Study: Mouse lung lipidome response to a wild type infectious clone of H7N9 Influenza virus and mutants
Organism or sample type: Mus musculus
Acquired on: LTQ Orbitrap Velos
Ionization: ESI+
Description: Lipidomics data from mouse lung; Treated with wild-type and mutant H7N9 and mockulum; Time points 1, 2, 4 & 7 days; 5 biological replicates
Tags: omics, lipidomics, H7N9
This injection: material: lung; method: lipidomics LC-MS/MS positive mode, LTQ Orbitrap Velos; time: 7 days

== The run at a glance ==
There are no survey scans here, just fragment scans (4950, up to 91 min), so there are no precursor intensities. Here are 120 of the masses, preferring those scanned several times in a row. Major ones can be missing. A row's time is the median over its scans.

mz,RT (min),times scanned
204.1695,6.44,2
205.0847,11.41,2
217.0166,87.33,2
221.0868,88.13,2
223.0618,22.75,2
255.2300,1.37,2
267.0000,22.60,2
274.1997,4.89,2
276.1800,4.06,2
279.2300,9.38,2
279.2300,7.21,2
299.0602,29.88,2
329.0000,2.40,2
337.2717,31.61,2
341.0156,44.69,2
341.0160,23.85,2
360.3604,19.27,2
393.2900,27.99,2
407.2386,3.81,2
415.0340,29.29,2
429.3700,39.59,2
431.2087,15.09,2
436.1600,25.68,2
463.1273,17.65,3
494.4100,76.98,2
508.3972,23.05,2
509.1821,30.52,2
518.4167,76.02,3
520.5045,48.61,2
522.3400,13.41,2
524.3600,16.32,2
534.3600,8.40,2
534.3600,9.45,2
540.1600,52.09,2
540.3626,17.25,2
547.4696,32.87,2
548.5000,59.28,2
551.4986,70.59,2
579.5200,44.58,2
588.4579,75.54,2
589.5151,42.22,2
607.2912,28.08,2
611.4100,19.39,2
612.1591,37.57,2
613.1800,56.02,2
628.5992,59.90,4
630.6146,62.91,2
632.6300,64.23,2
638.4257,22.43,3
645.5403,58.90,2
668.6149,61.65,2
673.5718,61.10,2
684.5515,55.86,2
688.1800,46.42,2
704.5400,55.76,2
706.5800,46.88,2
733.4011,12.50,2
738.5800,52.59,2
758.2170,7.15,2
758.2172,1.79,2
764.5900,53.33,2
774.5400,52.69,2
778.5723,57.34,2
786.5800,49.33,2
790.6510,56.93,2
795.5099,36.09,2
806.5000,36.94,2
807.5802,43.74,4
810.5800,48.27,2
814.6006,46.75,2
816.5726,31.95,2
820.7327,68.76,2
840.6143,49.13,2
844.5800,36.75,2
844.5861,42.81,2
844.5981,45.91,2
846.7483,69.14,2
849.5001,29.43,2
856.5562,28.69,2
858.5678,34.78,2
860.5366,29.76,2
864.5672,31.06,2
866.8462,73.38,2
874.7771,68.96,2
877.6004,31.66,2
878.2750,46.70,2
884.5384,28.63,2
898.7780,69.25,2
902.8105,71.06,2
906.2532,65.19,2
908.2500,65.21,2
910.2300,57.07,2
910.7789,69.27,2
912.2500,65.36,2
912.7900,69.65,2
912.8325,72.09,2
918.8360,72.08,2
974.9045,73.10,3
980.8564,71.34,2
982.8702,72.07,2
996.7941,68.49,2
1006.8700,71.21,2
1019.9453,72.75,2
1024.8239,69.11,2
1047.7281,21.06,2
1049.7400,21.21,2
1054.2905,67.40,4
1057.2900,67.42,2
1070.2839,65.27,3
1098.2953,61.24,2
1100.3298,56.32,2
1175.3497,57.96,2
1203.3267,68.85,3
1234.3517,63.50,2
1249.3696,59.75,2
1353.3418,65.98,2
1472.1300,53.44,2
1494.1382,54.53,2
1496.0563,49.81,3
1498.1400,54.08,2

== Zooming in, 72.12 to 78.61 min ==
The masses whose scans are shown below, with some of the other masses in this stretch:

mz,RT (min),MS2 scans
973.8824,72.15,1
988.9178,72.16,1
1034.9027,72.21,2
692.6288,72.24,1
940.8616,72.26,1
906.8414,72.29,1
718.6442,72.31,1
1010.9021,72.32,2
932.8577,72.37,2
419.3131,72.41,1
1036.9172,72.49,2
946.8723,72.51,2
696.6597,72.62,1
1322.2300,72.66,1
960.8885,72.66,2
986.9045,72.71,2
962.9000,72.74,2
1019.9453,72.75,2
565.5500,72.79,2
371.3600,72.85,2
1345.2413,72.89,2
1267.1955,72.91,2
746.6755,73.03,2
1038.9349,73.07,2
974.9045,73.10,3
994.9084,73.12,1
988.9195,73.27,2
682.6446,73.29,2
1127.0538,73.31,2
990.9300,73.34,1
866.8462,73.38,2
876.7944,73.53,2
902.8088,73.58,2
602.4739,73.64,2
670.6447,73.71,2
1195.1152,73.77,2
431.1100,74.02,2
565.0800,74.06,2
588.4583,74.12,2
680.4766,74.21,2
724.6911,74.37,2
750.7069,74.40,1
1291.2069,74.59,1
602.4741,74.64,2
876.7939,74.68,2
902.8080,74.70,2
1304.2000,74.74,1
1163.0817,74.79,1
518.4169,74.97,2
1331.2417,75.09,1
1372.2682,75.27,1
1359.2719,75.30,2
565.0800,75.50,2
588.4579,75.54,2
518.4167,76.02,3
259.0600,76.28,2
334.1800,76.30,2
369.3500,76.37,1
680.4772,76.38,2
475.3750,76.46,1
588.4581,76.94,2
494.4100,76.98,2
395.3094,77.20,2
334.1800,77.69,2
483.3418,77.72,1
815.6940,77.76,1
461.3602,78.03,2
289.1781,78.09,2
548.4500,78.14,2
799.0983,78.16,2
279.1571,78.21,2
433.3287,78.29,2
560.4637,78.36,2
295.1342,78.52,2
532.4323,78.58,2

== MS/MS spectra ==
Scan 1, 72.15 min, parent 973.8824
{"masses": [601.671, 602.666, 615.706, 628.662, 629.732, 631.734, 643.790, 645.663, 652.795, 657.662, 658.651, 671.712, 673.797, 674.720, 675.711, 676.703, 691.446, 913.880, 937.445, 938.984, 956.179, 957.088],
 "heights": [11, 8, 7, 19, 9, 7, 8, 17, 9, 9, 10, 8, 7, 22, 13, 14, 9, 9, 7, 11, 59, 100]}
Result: Best ion formula, uncertain: C61H117N2O6+. This ion alone may not settle the call.

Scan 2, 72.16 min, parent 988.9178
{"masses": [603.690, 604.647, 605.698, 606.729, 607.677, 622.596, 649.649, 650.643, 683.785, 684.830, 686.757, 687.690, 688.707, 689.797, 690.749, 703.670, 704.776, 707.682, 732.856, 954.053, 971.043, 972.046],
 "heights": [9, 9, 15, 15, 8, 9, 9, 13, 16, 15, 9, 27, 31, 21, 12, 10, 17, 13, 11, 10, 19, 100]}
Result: Best ion formula, uncertain: C63H122NO6+.

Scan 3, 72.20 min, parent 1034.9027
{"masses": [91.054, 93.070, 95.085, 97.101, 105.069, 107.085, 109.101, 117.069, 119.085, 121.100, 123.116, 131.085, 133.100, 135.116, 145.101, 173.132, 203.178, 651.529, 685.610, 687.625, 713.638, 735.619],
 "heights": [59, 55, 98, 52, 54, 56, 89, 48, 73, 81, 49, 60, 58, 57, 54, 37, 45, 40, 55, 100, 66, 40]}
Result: Best ion formula, uncertain: C67H120NO6+.
Peak formulas, by exact mass:
  m/z 713.638 C47H85O4+
  m/z 687.625 C45H83O4+
  m/z 685.610 C45H81O4+
  m/z 651.529 C43H71O4+
  m/z 203.178 C15H23+
  m/z 173.132 C13H17+
  m/z 145.101 C11H13+
  m/z 135.116 C10H15+
  m/z 133.100 C10H13+
  m/z 131.085 C10H11+
  m/z 123.116 C9H15+
  m/z 121.100 C9H13+
  m/z 119.085 C9H11+
  m/z 117.069 C9H9+
  m/z 109.101 C8H13+
  m/z 107.085 C8H11+
  m/z 105.069 C8H9+
  m/z 97.101 C7H13+
  m/z 95.085 C7H11+
  m/z 93.070 C7H9+
  m/z 91.054 C7H7+

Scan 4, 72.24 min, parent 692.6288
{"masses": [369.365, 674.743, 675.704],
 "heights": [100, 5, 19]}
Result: Best ion formula, uncertain: C47H82NO2+. Some main peaks are unassigned, so the spectrum may be mixed.

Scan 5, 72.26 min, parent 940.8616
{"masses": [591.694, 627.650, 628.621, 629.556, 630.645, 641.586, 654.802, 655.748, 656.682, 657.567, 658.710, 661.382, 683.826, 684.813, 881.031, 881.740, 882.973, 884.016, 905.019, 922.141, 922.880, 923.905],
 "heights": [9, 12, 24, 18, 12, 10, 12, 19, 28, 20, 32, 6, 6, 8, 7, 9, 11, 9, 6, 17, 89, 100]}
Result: Best ion formula, uncertain: C61H114NO5+. This ion alone may not settle the call.

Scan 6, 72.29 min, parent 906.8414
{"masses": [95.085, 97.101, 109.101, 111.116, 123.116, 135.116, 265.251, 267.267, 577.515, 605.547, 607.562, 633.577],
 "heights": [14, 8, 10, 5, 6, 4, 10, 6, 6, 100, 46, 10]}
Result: [M+NH4]+ of TG 54:1, C57H108O6 (rule-based lipid annotation).
Peak formulas, by exact mass:
  m/z 633.577 C41H77O4+
  m/z 607.562 C39H75O4+
  m/z 605.547 C39H73O4+
  m/z 577.515 C37H69O4+
  m/z 267.267 C18H35O+
  m/z 265.251 C18H33O+
  m/z 135.116 C10H15+
  m/z 123.116 C9H15+
  m/z 111.116 C8H15+
  m/z 109.101 C8H13+
  m/z 97.101 C7H13+
  m/z 95.085 C7H11+

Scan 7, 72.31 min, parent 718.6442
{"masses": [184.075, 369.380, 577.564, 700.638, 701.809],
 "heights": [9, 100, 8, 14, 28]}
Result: Best ion formula, uncertain: C49H84NO2+. A better scan would help confirm this. Some main peaks are unassigned, so the spectrum may be mixed.

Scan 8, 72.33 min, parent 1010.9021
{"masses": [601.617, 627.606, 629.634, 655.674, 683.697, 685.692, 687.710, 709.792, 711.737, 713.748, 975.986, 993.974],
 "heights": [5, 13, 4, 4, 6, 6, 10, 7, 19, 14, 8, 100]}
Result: Ion formula C65H120NO6+; adduct and structure open. A better scan would help confirm this. Some main peaks are unassigned, so the spectrum may be mixed.

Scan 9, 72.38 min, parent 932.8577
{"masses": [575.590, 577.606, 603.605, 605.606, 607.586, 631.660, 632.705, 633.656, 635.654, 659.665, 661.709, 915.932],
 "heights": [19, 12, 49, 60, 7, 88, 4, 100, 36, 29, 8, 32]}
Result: Best ion formula, uncertain: C59H114NO6+. (p = 0.84).
Peak formulas, by exact mass:
  m/z 659.665 C45H87O2+
  m/z 632.705 C44H90N+
  m/z 603.605 C41H79O2+

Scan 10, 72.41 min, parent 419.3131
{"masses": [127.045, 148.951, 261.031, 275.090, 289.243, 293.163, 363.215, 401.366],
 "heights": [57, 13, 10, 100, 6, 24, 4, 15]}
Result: Best ion formula, uncertain: C26H43O4+. A better scan would help confirm this. Some main peaks are unassigned, so the spectrum may be mixed.

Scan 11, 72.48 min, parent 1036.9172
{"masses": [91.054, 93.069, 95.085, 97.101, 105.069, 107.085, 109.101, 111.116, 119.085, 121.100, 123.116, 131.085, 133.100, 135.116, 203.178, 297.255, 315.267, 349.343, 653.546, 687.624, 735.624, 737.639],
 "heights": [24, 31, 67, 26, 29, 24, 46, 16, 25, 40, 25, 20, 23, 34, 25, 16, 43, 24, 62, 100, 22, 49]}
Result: C67H122NO6+; most likely C67H118O6 as [M+NH4]+. No structure assigned. (p = 0.96).
Peak formulas, by exact mass:
  m/z 737.639 C49H85O4+
  m/z 735.624 C49H83O4+
  m/z 687.624 C45H83O4+
  m/z 653.546 C43H73O4+
  m/z 349.343 C24H45O+
  m/z 315.267 C22H35O+
  m/z 297.255 C22H33+
  m/z 203.178 C15H23+
  m/z 135.116 C10H15+
  m/z 133.100 C10H13+
  m/z 131.085 C10H11+
  m/z 123.116 C9H15+
  m/z 121.100 C9H13+
  m/z 119.085 C9H11+
  m/z 111.116 C8H15+
  m/z 109.101 C8H13+
  m/z 107.085 C8H11+
  m/z 105.069 C8H9+
  m/z 97.101 C7H13+
  m/z 95.085 C7H11+
  m/z 93.069 C7H9+
  m/z 91.054 C7H7+

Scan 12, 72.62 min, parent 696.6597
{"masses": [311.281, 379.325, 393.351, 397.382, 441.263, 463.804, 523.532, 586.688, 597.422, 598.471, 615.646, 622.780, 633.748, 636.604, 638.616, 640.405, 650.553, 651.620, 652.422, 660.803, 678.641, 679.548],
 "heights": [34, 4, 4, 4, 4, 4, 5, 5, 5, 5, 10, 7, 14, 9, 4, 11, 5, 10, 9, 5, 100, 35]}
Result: Best ion formula, uncertain: C47H86NO2+.

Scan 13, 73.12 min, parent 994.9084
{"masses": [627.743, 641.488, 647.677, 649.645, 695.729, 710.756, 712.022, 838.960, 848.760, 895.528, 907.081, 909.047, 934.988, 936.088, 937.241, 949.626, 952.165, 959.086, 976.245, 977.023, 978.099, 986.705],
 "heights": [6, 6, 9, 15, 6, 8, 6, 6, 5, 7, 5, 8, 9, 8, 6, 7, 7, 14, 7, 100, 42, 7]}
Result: Best ion formula, uncertain: C65H120NO5+. This ion alone may not settle the call.

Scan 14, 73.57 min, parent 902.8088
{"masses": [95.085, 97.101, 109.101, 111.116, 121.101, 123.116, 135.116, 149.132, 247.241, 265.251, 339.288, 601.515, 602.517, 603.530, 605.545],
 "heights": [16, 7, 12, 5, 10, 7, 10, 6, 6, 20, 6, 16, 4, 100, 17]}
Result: Lipid: TG 54:3 (C57H104O6, [M+NH4]+).
Peak formulas, by exact mass:
  m/z 605.545 C39H73O4+
  m/z 603.530 C39H71O4+
  m/z 601.515 C39H69O4+
  m/z 339.288 C21H39O3+
  m/z 265.251 C18H33O+
  m/z 247.241 C18H31+
  m/z 149.132 C11H17+
  m/z 135.116 C10H15+
  m/z 123.116 C9H15+
  m/z 121.101 C9H13+
  m/z 111.116 C8H15+
  m/z 109.101 C8H13+
  m/z 97.101 C7H13+
  m/z 95.085 C7H11+

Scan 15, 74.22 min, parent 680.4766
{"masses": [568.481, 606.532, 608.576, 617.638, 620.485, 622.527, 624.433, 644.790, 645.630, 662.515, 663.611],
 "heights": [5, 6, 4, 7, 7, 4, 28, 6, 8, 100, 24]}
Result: Best ion formula, uncertain: C42H67NO4P+. This ion alone may not settle the call. Some main peaks are unassigned, so the spectrum may be mixed.

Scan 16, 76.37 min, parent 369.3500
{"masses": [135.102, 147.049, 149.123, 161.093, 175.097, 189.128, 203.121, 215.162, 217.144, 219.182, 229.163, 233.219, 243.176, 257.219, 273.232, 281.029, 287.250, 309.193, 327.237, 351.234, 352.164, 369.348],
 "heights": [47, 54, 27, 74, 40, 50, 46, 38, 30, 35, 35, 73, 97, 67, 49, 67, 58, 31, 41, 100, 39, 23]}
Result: Fragments with one fitting formula: 135.102 C6H15O3+.

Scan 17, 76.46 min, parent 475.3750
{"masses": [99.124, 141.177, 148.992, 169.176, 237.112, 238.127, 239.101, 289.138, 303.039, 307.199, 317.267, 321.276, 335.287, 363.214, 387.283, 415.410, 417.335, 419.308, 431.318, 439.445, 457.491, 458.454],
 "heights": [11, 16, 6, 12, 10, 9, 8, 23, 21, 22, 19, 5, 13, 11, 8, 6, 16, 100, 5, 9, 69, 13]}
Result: Best ion formula, uncertain: C30H51O4+. Some main peaks are unassigned, so the spectrum may be mixed.

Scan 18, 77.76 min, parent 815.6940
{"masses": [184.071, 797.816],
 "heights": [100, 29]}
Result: [M+H]+ of SM 42:1;O2, C47H95N2O6P (rule-based lipid annotation).

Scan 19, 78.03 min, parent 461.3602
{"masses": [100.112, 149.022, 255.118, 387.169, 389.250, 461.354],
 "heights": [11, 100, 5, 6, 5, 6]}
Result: C29H49O4+; most likely C29H48O4 as [M+H]+. No structure assigned. (p = 0.91).
Peak formulas, by exact mass:
  m/z 149.022 C8H5O3+
Possible structures for C29H48O4 [M+H]+ (probability):
  1-O-decyl 2-O-undecyl benzene-1,2-dicarboxylate, CCCCCCCCCCCOC(=O)c1ccccc1C(=O)OCCCCCCCCCC (0.16)
  2-henicosoxycarbonylbenzoic acid, CCCCCCCCCCCCCCCCCCCCCOC(=O)c1ccccc1C(=O)O (0.10)
  2-O-heptan-2-yl 1-O-tetradecyl benzene-1,2-dicarboxylate, CCCCCCCCCCCCCCOC(=O)c1ccccc1C(=O)OC(C)CCCCC (0.03)
  something else (0.71)

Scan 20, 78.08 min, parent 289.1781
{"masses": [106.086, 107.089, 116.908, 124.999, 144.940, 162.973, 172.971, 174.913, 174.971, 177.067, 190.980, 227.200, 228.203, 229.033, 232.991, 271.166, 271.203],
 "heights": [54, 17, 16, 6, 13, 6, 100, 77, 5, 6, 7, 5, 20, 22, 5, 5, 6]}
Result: Best ion formula, uncertain: C18H25O3+. This spectrum alone may not be enough to confirm it. Some main peaks are unassigned, so the spectrum may be mixed.

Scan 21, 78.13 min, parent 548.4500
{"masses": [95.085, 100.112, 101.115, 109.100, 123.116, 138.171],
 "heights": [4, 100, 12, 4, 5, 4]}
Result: Formula candidates: C30H62NO7+, score 0.24. Fragments with one fitting formula: 100.112 C6H14N+.

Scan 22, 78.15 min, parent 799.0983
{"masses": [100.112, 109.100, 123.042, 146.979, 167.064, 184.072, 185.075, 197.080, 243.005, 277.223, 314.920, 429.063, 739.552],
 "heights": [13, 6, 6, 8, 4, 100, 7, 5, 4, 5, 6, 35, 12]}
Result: Fragments with one fitting formula: 109.100 C8H13+, 100.112 C6H14N+.

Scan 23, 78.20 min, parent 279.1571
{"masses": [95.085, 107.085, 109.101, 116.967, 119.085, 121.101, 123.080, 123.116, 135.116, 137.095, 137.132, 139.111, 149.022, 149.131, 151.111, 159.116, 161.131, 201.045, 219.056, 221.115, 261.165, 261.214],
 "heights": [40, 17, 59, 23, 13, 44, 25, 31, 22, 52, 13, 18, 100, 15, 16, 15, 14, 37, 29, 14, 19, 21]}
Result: C16H23O4+; most likely C16H22O4 as [M+H]+. No structure assigned. (p = 0.85). Likely class: Benzene and substituted derivatives.
Peak formulas, by exact mass:
  m/z 161.131 C12H17+
  m/z 159.116 C12H15+
  m/z 151.111 C10H15O+
  m/z 149.131 C11H17+
  m/z 149.022 C8H5O3+
  m/z 139.111 C9H15O+
  m/z 137.132 C10H17+
  m/z 137.095 C9H13O+
  m/z 135.116 C10H15+
  m/z 123.116 C9H15+
  m/z 123.080 C8H11O+
  m/z 121.101 C9H13+
  m/z 119.085 C9H11+
  m/z 109.101 C8H13+
  m/z 107.085 C8H11+
  m/z 95.085 C7H11+
Possible structures for C16H22O4 [M+H]+ (probability):
  Dibutyl phthalate, CCCCOC(=O)c1ccccc1C(=O)OCCCC (0.26)
  MEHP, CCCCC(CC)COC(=O)c1ccccc1C(=O)O (0.09)
  Diisobutyl phthalate, CC(C)COC(=O)c1ccccc1C(=O)OCC(C)C (0.08)
  Octyl hydrogen phthalate, CCCCCCCCOC(=O)c1ccccc1C(=O)O (0.04)
  something else (0.53)

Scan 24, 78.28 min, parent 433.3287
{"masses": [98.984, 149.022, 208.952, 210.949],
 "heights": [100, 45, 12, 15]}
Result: Best ion formula, uncertain: C27H45O4+. Some main peaks are unassigned, so the spectrum may be mixed.

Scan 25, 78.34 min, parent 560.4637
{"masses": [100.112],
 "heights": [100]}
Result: Best ion formula, uncertain: C35H62NO4+. (p = 0.73).
Peak formulas, by exact mass:
  m/z 100.112 C6H14N+

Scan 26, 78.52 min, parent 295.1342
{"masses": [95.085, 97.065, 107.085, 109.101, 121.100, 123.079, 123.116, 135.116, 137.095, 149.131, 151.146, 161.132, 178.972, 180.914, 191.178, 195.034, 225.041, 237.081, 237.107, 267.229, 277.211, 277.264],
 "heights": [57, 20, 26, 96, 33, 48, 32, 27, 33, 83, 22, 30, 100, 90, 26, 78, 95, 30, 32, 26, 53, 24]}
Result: Fragments with one fitting formula: 161.132 C12H17+, 149.131 C11H17+, 135.116 C10H15+, 123.116 C9H15+, 109.101 C8H13+, 107.085 C8H11+, 97.065 C6H9O+, 95.085 C7H11+.

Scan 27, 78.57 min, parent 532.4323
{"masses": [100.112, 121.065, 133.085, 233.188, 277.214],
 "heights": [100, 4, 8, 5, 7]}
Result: Best ion formula, uncertain: C33H58NO4+. A better scan would help confirm this. (p = 0.78).
Peak formulas, by exact mass:
  m/z 277.214 C18H29O2+
  m/z 233.188 C16H25O+
  m/z 121.065 C8H9O+
  m/z 100.112 C6H14N+

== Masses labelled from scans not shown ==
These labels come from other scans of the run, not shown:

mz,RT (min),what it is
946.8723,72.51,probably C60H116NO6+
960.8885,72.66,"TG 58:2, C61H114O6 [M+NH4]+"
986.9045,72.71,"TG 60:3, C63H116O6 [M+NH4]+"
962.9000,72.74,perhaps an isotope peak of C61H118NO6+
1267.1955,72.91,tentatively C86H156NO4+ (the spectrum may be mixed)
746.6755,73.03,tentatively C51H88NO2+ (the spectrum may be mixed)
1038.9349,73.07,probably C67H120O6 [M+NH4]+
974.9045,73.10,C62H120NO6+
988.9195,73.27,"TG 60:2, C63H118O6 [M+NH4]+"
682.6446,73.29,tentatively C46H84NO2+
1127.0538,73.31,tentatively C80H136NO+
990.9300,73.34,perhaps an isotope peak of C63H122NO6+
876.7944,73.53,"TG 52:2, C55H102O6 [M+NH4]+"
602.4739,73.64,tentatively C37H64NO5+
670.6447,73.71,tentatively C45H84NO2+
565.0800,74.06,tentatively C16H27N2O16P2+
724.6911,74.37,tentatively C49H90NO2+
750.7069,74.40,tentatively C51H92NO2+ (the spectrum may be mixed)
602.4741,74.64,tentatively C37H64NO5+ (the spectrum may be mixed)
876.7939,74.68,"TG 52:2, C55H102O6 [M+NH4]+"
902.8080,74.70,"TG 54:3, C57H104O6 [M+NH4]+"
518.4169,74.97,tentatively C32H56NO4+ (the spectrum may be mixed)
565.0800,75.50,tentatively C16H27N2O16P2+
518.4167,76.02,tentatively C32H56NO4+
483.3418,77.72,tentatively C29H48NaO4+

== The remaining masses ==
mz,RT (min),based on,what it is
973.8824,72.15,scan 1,tentatively C61H117N2O6+
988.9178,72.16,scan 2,tentatively C63H122NO6+
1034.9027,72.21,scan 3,tentatively C67H120NO6+
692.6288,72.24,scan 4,tentatively C47H82NO2+ (the spectrum may be mixed)
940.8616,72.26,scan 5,tentatively C61H114NO5+
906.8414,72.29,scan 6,"TG 54:1, C57H108O6 [M+NH4]+"
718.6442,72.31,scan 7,tentatively C49H84NO2+ (the spectrum may be mixed)
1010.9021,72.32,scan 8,probably C65H120NO6+ (the spectrum may be mixed)
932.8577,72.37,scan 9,tentatively C59H114NO6+
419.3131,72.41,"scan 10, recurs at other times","tentatively C26H43O4+ (the spectrum may be mixed) (perhaps background, or a peak's tail)"
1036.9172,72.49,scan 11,probably C67H118O6 [M+NH4]+
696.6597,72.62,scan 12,tentatively C47H86NO2+
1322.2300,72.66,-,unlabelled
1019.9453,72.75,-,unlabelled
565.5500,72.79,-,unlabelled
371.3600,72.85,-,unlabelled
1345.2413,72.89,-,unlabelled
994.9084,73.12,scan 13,tentatively C65H120NO5+
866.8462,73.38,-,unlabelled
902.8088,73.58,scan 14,"TG 54:3, C57H104O6 [M+NH4]+"
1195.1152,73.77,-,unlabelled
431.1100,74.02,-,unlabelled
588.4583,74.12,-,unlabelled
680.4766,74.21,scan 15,tentatively C42H67NO4P+ (the spectrum may be mixed)
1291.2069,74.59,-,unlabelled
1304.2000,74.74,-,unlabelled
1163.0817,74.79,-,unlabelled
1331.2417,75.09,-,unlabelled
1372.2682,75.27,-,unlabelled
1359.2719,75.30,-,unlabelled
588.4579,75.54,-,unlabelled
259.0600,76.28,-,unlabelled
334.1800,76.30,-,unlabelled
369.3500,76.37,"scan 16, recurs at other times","unlabelled (perhaps background, or a peak's tail)"
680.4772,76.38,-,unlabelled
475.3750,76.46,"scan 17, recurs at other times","tentatively C30H51O4+ (the spectrum may be mixed) (perhaps background, or a peak's tail)"
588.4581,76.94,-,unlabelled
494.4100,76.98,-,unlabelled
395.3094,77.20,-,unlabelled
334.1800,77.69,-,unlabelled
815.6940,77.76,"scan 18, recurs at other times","SM 42:1;O2, C47H95N2O6P [M+H]+ (perhaps background, or a peak's tail)"
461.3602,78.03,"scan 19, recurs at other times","probably C29H48O4 [M+H]+ (perhaps background, or a peak's tail)"
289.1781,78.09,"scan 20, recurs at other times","tentatively C18H25O3+ (the spectrum may be mixed) (perhaps background, or a peak's tail)"
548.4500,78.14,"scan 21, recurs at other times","unlabelled (perhaps background, or a peak's tail)"
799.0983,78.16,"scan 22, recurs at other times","unlabelled (perhaps background, or a peak's tail)"
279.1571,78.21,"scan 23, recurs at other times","probably C16H22O4 [M+H]+ (perhaps background, or a peak's tail)"
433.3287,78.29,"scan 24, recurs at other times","tentatively C27H45O4+ (the spectrum may be mixed) (perhaps background, or a peak's tail)"
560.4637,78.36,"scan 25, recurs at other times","tentatively C35H62NO4+ (perhaps background, or a peak's tail)"
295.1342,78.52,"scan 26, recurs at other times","unlabelled (perhaps background, or a peak's tail)"
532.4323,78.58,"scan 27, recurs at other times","tentatively C33H58NO4+ (perhaps background, or a peak's tail)"